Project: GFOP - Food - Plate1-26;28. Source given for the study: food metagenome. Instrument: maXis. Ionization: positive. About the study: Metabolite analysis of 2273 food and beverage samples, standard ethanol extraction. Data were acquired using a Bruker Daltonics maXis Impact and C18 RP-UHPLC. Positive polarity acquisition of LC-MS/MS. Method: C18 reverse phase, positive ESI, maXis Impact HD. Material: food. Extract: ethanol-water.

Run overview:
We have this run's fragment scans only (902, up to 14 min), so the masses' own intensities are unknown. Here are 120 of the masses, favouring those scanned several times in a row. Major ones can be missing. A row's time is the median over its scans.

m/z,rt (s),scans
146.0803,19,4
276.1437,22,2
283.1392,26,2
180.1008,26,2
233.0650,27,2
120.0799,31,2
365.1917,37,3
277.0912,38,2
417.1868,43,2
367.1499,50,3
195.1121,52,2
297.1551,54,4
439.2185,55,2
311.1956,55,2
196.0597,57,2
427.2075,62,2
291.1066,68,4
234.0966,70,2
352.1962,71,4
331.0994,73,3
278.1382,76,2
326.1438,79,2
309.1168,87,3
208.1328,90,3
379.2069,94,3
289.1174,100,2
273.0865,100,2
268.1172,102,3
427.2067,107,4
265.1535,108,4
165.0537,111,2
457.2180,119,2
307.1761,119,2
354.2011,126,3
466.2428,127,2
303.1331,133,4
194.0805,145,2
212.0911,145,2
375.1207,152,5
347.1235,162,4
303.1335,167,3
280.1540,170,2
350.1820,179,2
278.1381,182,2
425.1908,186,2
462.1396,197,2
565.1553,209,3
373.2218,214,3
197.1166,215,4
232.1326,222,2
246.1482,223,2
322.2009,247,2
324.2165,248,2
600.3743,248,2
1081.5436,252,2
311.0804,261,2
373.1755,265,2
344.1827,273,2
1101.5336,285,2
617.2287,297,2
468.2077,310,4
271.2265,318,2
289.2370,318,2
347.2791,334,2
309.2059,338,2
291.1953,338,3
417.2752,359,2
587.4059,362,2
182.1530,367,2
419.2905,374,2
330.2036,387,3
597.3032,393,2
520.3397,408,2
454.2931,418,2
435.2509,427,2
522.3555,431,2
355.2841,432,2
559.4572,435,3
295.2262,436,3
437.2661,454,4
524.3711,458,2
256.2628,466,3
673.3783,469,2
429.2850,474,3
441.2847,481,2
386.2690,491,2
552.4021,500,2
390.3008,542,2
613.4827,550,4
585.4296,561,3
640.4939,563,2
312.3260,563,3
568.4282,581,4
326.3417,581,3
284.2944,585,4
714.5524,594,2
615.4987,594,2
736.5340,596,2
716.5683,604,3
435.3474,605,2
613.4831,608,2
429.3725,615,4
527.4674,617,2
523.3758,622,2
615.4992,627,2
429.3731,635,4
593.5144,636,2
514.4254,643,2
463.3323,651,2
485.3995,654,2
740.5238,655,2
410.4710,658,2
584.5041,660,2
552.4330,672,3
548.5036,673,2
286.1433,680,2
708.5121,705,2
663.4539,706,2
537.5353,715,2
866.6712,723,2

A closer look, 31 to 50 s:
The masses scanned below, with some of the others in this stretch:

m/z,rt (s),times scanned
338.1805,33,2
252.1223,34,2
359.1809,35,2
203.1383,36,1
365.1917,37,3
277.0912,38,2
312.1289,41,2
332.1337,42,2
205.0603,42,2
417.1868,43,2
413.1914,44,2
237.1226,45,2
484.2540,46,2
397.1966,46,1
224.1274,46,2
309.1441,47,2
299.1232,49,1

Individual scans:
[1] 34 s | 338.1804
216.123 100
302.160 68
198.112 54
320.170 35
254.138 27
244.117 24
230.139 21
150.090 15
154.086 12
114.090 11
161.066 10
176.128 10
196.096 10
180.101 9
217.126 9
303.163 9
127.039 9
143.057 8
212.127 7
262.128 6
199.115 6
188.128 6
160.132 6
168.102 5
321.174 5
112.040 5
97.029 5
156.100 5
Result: Likely formula C14H27NO8 ([M+H]+, ion C14H28NO8+). (p = 0.97). Class: Carboxylic acids and derivatives.
Annotated peaks:
  320.170 = C14H26NO7+ (H2O lost)
  262.128 = C11H20NO6+ (C3H8O2 lost)
  254.138 = C13H20NO4+
  244.117 = C11H18NO5+
  216.123 = C10H18NO4+
  212.127 = C11H18NO3+
  188.128 = C9H18NO3+
  180.101 = C10H14NO2+
  168.102 = C9H14NO2+
  160.132 = C8H18NO2+
  154.086 = C8H12NO2+
  150.090 = C9H12NO+
  127.039 = C6H7O3+
  114.090 = C6H12NO+
  97.029 = C5H5O2+

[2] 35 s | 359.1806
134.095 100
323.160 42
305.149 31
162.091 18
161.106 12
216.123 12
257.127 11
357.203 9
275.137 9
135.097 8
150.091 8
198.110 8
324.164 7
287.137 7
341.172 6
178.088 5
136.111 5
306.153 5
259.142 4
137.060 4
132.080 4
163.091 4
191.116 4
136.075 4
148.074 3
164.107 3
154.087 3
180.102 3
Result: Likely formula C16H26N2O7 ([M+H]+, ion C16H27N2O7+). (p = 0.82).
Annotated peaks:
  323.160 = C16H23N2O5+ (2 H2O lost)
  305.149 = C16H21N2O4+ (3 H2O lost)
  287.137 = C16H19N2O3+
  275.137 = C15H19N2O3+
  259.142 = C15H19N2O2+
  257.127 = C15H17N2O2+
  162.091 = C10H12NO+
  161.106 = C10H13N2+
  150.091 = C9H12NO+
  136.111 = C9H14N+
  134.095 = C9H12N+
Candidates for C16H26N2O7 [M+H]+, with the chance of each:
  0.15 O=Cc1ccc(CO)n1CCCCNCC(=O)C(O)C(O)C(O)CO (in silico)
  0.85 other

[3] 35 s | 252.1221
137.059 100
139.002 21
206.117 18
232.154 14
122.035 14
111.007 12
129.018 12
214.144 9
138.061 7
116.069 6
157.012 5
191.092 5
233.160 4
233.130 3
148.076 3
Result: Likely formula C13H17NO4 ([M+H]+, ion C13H18NO4+). (p = 0.93).
Annotated peaks:
  206.117 = C12H16NO2+ (CH2O2 lost)
  137.059 = C8H9O2+
  129.018 = C5H5O4+
  122.035 = C7H6O2+•
  116.069 = C5H10NO2+
  111.007 = C5H3O3+

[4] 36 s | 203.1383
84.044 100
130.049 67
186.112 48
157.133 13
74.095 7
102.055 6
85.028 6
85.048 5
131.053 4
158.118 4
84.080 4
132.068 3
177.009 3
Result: Likely formula C9H18N2O3 ([M+H]+, ion C9H19N2O3+). (p = 0.97).
Annotated peaks:
  186.112 = C9H16NO3+ (NH3 lost)
  157.133 = C8H17N2O+ (CH2O2 lost)
  130.049 = C5H8NO3+ (C4H11N lost)
  102.055 = C4H8NO2+
  85.028 = C4H5O2+
  84.044 = C4H6NO+
  74.095 = C4H12N+

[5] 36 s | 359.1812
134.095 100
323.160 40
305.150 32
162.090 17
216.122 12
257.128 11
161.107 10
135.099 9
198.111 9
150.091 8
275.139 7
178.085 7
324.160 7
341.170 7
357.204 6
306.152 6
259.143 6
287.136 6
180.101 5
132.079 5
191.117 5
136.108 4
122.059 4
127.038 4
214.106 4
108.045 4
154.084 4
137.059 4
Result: Likely formula C16H26N2O7 ([M+H]+, ion C16H27N2O7+). (p = 0.83).
Annotated peaks:
  275.139 = C15H19N2O3+
  259.143 = C15H19N2O2+
  257.128 = C15H17N2O2+
  216.122 = C10H18NO4+
  198.111 = C10H16NO3+
  191.117 = C11H15N2O+
  180.101 = C10H14NO2+
  178.085 = C10H12NO2+
  162.090 = C10H12NO+
  161.107 = C10H13N2+
  150.091 = C9H12NO+
  134.095 = C9H12N+
  132.079 = C9H10N+
  122.059 = C7H8NO+
Candidates for C16H26N2O7 [M+H]+, with the chance of each:
  0.15 O=Cc1ccc(CO)n1CCCCNCC(=O)C(O)C(O)C(O)CO (in silico)
  0.85 other

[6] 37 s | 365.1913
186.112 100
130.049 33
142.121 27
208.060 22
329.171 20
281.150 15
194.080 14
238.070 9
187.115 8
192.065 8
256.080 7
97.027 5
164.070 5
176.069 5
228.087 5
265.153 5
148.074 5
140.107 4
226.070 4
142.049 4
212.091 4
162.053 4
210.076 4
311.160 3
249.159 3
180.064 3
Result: Tentative composition C15H29N2O8+. (p = 0.70).
Annotated peaks:
  265.153 = C14H21N2O3+
  194.080 = C10H12NO3+
  192.065 = C10H10NO3+
  186.112 = C9H16NO3+
  176.069 = C10H10NO2+
  164.070 = C9H10NO2+
  142.121 = C8H16NO+
  140.107 = C8H14NO+
  130.049 = C5H8NO3+
  97.027 = C5H5O2+

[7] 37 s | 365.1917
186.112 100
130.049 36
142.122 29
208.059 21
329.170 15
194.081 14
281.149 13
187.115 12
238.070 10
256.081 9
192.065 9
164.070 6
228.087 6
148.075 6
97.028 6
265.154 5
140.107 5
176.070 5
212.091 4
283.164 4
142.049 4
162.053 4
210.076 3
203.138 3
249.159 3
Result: Tentative composition C15H29N2O8+. (p = 0.70).
Annotated peaks:
  329.170 = C15H25N2O6+ (2 H2O lost)
  283.164 = C14H23N2O4+
  281.149 = C14H21N2O4+
  265.154 = C14H21N2O3+
  194.081 = C10H12NO3+
  192.065 = C10H10NO3+
  186.112 = C9H16NO3+
  176.070 = C10H10NO2+
  164.070 = C9H10NO2+
  148.075 = C9H10NO+
  142.122 = C8H16NO+
  140.107 = C8H14NO+
  130.049 = C5H8NO3+
  97.028 = C5H5O2+

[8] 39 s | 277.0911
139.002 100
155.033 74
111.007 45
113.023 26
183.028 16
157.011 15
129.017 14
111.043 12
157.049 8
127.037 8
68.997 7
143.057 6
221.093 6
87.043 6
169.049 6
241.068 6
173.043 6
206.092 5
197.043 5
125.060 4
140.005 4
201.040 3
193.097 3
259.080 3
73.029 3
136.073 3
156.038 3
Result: Likely formula C11H16O8 ([M+H]+, ion C11H17O8+). (p = 0.83). Class: Carboxylic acids and derivatives.
Annotated peaks:
  197.043 = C9H9O5+
  183.028 = C8H7O5+
  173.043 = C7H9O5+
  169.049 = C8H9O4+
  157.049 = C7H9O4+
  155.033 = C7H7O4+
  129.017 = C5H5O4+
  127.037 = C6H7O3+
  113.023 = C5H5O3+
  111.043 = C6H7O2+
  111.007 = C5H3O3+
  87.043 = C4H7O2+
  68.997 = C3HO2+

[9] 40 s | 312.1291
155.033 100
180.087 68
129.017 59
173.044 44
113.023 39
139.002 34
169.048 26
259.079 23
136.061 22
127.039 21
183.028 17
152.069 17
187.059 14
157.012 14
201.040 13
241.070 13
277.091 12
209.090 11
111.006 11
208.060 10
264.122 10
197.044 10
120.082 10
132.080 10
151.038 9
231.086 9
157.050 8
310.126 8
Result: Likely formula C11H18O9 ([M+NH4]+, ion C11H22NO9+). A better scan would help confirm this. (p = 0.81).
Annotated peaks:
  277.091 = C11H17O8+ (H2O + NH3 lost)
  259.079 = C11H15O7+ (2 H2O + NH3 lost)
  241.070 = C11H13O6+
  231.086 = C10H15O6+
  208.060 = C10H10NO4+
  197.044 = C9H9O5+
  187.059 = C8H11O5+
  183.028 = C8H7O5+
  169.048 = C8H9O4+
  157.050 = C7H9O4+
  157.012 = C6H5O5+
  155.033 = C7H7O4+
  152.069 = C8H10NO2+
  151.038 = C8H7O3+
  129.017 = C5H5O4+
  127.039 = C6H7O3+
  113.023 = C5H5O3+
  111.006 = C5H3O3+
Candidates for C11H18O9 [M+NH4]+, with the chance of each:
  0.14 CCOC1OC(COC(=O)CC(=O)O)C(O)C(O)C1O (in silico)
  0.86 other

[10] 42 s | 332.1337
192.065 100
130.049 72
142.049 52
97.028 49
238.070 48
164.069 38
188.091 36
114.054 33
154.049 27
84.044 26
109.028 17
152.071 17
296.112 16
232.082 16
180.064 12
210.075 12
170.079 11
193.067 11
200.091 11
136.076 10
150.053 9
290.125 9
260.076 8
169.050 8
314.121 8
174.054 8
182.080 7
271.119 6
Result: Tentative composition C14H22NO8+. (p = 0.53).
Annotated peaks:
  314.121 = C14H20NO7+ (H2O lost)
  296.112 = C14H18NO6+ (2 H2O lost)
  260.076 = C10H14NO7+ (C4H8O lost)
  238.070 = C11H12NO5+
  210.075 = C10H12NO4+
  200.091 = C9H14NO4+
  188.091 = C8H14NO4+
  182.080 = C9H12NO3+
  180.064 = C9H10NO3+
  174.054 = C10H8NO2+
  170.079 = C8H12NO3+
  164.069 = C9H10NO2+
  154.049 = C7H8NO3+
  152.071 = C8H10NO2+
  142.049 = C6H8NO3+
  130.049 = C5H8NO3+
  114.054 = C5H8NO2+
  109.028 = C6H5O2+
  97.028 = C5H5O2+
  84.044 = C4H6NO+

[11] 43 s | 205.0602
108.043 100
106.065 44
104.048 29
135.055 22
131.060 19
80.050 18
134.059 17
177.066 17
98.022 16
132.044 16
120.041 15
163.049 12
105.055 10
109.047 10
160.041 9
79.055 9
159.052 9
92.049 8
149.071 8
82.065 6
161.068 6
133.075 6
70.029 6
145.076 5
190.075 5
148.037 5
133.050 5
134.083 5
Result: Ion formula C10H9N2O3+; adduct and structure open. (p = 0.98).
Annotated peaks:
  177.066 = C9H9N2O2+ (CO lost)
  163.049 = C8H7N2O2+ (C2H2O lost)
  149.071 = C8H9N2O+ (C2O2 lost)
  135.055 = C7H7N2O+ (C3H2O2 lost)
  134.059 = C8H8NO+ (C2HNO2 lost)
  133.075 = C8H9N2+ (C2O3 lost)
  132.044 = C8H6NO+ (C2H3NO2 lost)
  131.060 = C8H7N2+ (C2H2O3 lost)
  108.043 = C6H6NO+ (C4H3NO2 lost)
  106.065 = C7H8N+ (C3HNO3 lost)
  104.048 = C7H6N+
  92.049 = C6H6N+
  80.050 = C5H6N+
  79.055 = C6H7+
  70.029 = C3H4NO+

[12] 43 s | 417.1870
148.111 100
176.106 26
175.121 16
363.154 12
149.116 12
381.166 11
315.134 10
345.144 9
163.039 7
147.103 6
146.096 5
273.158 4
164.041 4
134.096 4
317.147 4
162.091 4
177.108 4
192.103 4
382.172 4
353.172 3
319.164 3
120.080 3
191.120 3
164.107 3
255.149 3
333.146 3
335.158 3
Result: Neutral losses: 3 H2O to 363.154. By mass alone: 148.111 C10H14N+. No confident formula. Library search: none.

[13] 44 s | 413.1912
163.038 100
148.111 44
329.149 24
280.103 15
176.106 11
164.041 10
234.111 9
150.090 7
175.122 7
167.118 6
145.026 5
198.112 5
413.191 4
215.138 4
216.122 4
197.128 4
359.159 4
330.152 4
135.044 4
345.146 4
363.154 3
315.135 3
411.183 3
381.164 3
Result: Likely formula C19H28N2O8 ([M+H]+, ion C19H29N2O8+). (p = 0.93). Class: Cinnamic acids and derivatives.
Annotated peaks:
  413.191 = C19H29N2O8+ (precursor)
  280.103 = C13H16N2O5+•
  234.111 = C13H16NO3+
  215.138 = C10H19N2O3+
  198.112 = C10H16NO3+
  176.106 = C11H14NO+
  175.122 = C11H15N2+
  163.038 = C9H7O3+
  150.090 = C9H12NO+
  148.111 = C10H14N+
Candidates for C19H28N2O8 [M+H]+, with the chance of each:
  0.18 O=C(C=Cc1ccc(O)c(O)c1)NCCCCNCC(=O)C(O)C(O)C(O)CO (in silico)
  0.82 other

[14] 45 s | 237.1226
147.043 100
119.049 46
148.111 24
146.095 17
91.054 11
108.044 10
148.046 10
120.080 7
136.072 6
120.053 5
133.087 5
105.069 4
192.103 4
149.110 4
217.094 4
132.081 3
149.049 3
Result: Ion formula C12H17N2O3+; adduct and structure open. A better scan would help confirm this. (p = 0.95).
Annotated peaks:
  148.111 = C10H14N+ (C2H3NO3 lost)
  147.043 = C9H7O2+ (C3H10N2O lost)
  146.095 = C10H12N+ (C2H5NO3 lost)
  120.080 = C8H10N+
  119.049 = C8H7O+
  108.044 = C6H6NO+
  105.069 = C8H9+
  91.054 = C7H7+

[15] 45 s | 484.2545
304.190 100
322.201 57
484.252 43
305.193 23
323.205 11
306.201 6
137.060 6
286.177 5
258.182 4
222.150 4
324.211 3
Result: Likely formula C24H37NO9 ([M+H]+, ion C24H38NO9+). (p = 0.88).
Annotated peaks:
  484.252 = C24H38NO9+ (precursor)
  304.190 = C18H26NO3+

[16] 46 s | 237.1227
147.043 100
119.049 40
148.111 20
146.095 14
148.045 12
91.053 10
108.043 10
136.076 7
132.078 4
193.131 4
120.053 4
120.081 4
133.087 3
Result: Ion formula C12H17N2O3+; adduct and structure open. A better scan would help confirm this. (p = 0.95).
Annotated peaks:
  148.111 = C10H14N+ (C2H3NO3 lost)
  147.043 = C9H7O2+ (C3H10N2O lost)
  120.081 = C8H10N+
  119.049 = C8H7O+
  108.043 = C6H6NO+
  91.053 = C7H7+

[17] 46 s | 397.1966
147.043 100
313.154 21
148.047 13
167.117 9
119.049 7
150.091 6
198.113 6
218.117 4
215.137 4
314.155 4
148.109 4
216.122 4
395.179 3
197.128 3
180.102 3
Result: Likely formula C19H28N2O7 ([M+H]+, ion C19H29N2O7+). (p = 0.95). Class: Cinnamic acids and derivatives.
Annotated peaks:
  313.154 = C18H21N2O3+
  218.117 = C13H16NO2+
  167.117 = C9H15N2O+
  150.091 = C9H12NO+
  147.043 = C9H7O2+
  119.049 = C8H7O+
Candidates for C19H28N2O7 [M+H]+, with the chance of each:
  0.22 O=C(C=Cc1ccc(O)cc1)NCCCCNCC(=O)C(O)C(O)C(O)CO (in silico)
  0.78 other

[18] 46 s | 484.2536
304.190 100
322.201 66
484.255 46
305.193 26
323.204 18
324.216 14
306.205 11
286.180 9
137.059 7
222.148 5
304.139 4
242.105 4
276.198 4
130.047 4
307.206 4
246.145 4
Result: Likely formula C24H37NO9 ([M+H]+, ion C24H38NO9+). (p = 0.87).
Annotated peaks:
  484.255 = C24H38NO9+ (precursor)
  324.216 = C18H30NO4+
  306.205 = C18H28NO3+
  304.190 = C18H26NO3+
  304.139 = C13H22NO7+
  222.148 = C13H20NO2+
  137.059 = C8H9O2+

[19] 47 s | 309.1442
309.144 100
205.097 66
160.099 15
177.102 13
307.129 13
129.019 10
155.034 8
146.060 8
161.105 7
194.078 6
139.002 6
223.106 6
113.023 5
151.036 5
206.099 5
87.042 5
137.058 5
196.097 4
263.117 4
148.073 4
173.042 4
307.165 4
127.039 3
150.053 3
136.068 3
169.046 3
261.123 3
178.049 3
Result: Ion formula C15H21N2O5+; adduct and structure open. A better scan would help confirm this.

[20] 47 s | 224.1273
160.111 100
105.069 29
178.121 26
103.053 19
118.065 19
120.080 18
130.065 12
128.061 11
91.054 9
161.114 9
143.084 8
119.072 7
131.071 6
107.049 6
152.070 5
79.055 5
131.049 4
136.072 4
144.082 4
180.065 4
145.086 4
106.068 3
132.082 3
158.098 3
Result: Ion formula C12H18NO3+; adduct and structure open. (p = 1.00). Class: Carboxylic acids and derivatives.
Annotated peaks:
  178.121 = C11H16NO+ (CH2O2 lost)
  160.111 = C11H14N+ (CH2O2 + H2O lost)
  152.070 = C8H10NO2+ (C4H8O lost)
  131.049 = C9H7O+
  130.065 = C9H8N+
  128.061 = C10H8+•
  120.080 = C8H10N+
  118.065 = C8H8N+
  107.049 = C7H7O+
  105.069 = C8H9+
  103.053 = C8H7+
  91.054 = C7H7+
  79.055 = C6H7+

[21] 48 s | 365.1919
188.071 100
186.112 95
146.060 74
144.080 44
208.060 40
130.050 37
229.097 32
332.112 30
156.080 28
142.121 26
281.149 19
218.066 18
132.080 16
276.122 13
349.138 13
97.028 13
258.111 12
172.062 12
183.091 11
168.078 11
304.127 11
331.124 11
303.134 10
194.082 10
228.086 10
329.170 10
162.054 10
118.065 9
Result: Likely formula C15H28N2O8 ([M+H]+, ion C15H29N2O8+). A better scan would help confirm this. (p = 0.85).
Annotated peaks:
  281.149 = C14H21N2O4+
  276.122 = C15H18NO4+
  194.082 = C13H10N2+•
  186.112 = C9H16NO3+
  183.091 = C12H11N2+
  172.062 = C10H8N2O+•
  162.054 = C9H8NO2+
  156.080 = C11H10N+
  146.060 = C9H8NO+
  144.080 = C10H10N+
  132.080 = C9H10N+
  130.050 = C5H8NO3+
  118.065 = C8H8N+
  97.028 = C5H5O2+
Candidates for C15H28N2O8 [M+H]+, with the chance of each:
  0.07 CC(C)CC(NC(=O)C(C)NCC(=O)C(O)C(O)C(O)CO)C(=O)O (in silico)
  0.03 CC(C)CC(NC(=O)C(C)NC(C=O)C(O)C(O)C(O)CO)C(=O)O (in silico)
  0.90 other

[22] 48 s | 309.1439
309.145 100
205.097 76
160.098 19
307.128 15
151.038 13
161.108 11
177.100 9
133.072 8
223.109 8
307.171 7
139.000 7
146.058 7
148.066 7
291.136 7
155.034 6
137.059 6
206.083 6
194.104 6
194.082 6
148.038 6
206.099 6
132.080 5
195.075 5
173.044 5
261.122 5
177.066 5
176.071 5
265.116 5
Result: Neutral losses: C5H8O4 to 177.100. By mass alone: 132.080 C9H10N+. No confident formula. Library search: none.

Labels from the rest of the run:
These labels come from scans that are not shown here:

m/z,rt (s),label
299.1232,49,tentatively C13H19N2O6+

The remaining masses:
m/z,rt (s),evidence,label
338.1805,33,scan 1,probably C14H27NO8 [M+H]+
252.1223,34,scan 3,probably C13H17NO4 [M+H]+
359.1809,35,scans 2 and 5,probably C16H26N2O7 [M+H]+
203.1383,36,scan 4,probably C9H18N2O3 [M+H]+
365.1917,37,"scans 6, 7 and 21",probably C15H28N2O8 [M+H]+
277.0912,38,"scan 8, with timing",probably [M+H-H2O]+ of the molecule that gives 312.1289 (C11H18O9)
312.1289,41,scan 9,probably C11H18O9 [M+NH4]+
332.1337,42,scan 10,tentatively C14H22NO8+
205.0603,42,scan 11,C10H9N2O3+
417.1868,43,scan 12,unlabelled
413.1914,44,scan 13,probably C19H28N2O8 [M+H]+
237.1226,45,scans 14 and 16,probably C12H17N2O3+
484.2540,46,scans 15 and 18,probably C24H37NO9 [M+H]+
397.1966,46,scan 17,probably C19H28N2O7 [M+H]+
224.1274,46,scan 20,C12H18NO3+
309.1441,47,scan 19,probably C15H21N2O5+

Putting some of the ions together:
- At 41 s, 2 masses probably come from one molecule, C11H18O9: 312.1289 [M+NH4]+ and 277.0912 [M+H-H2O]+.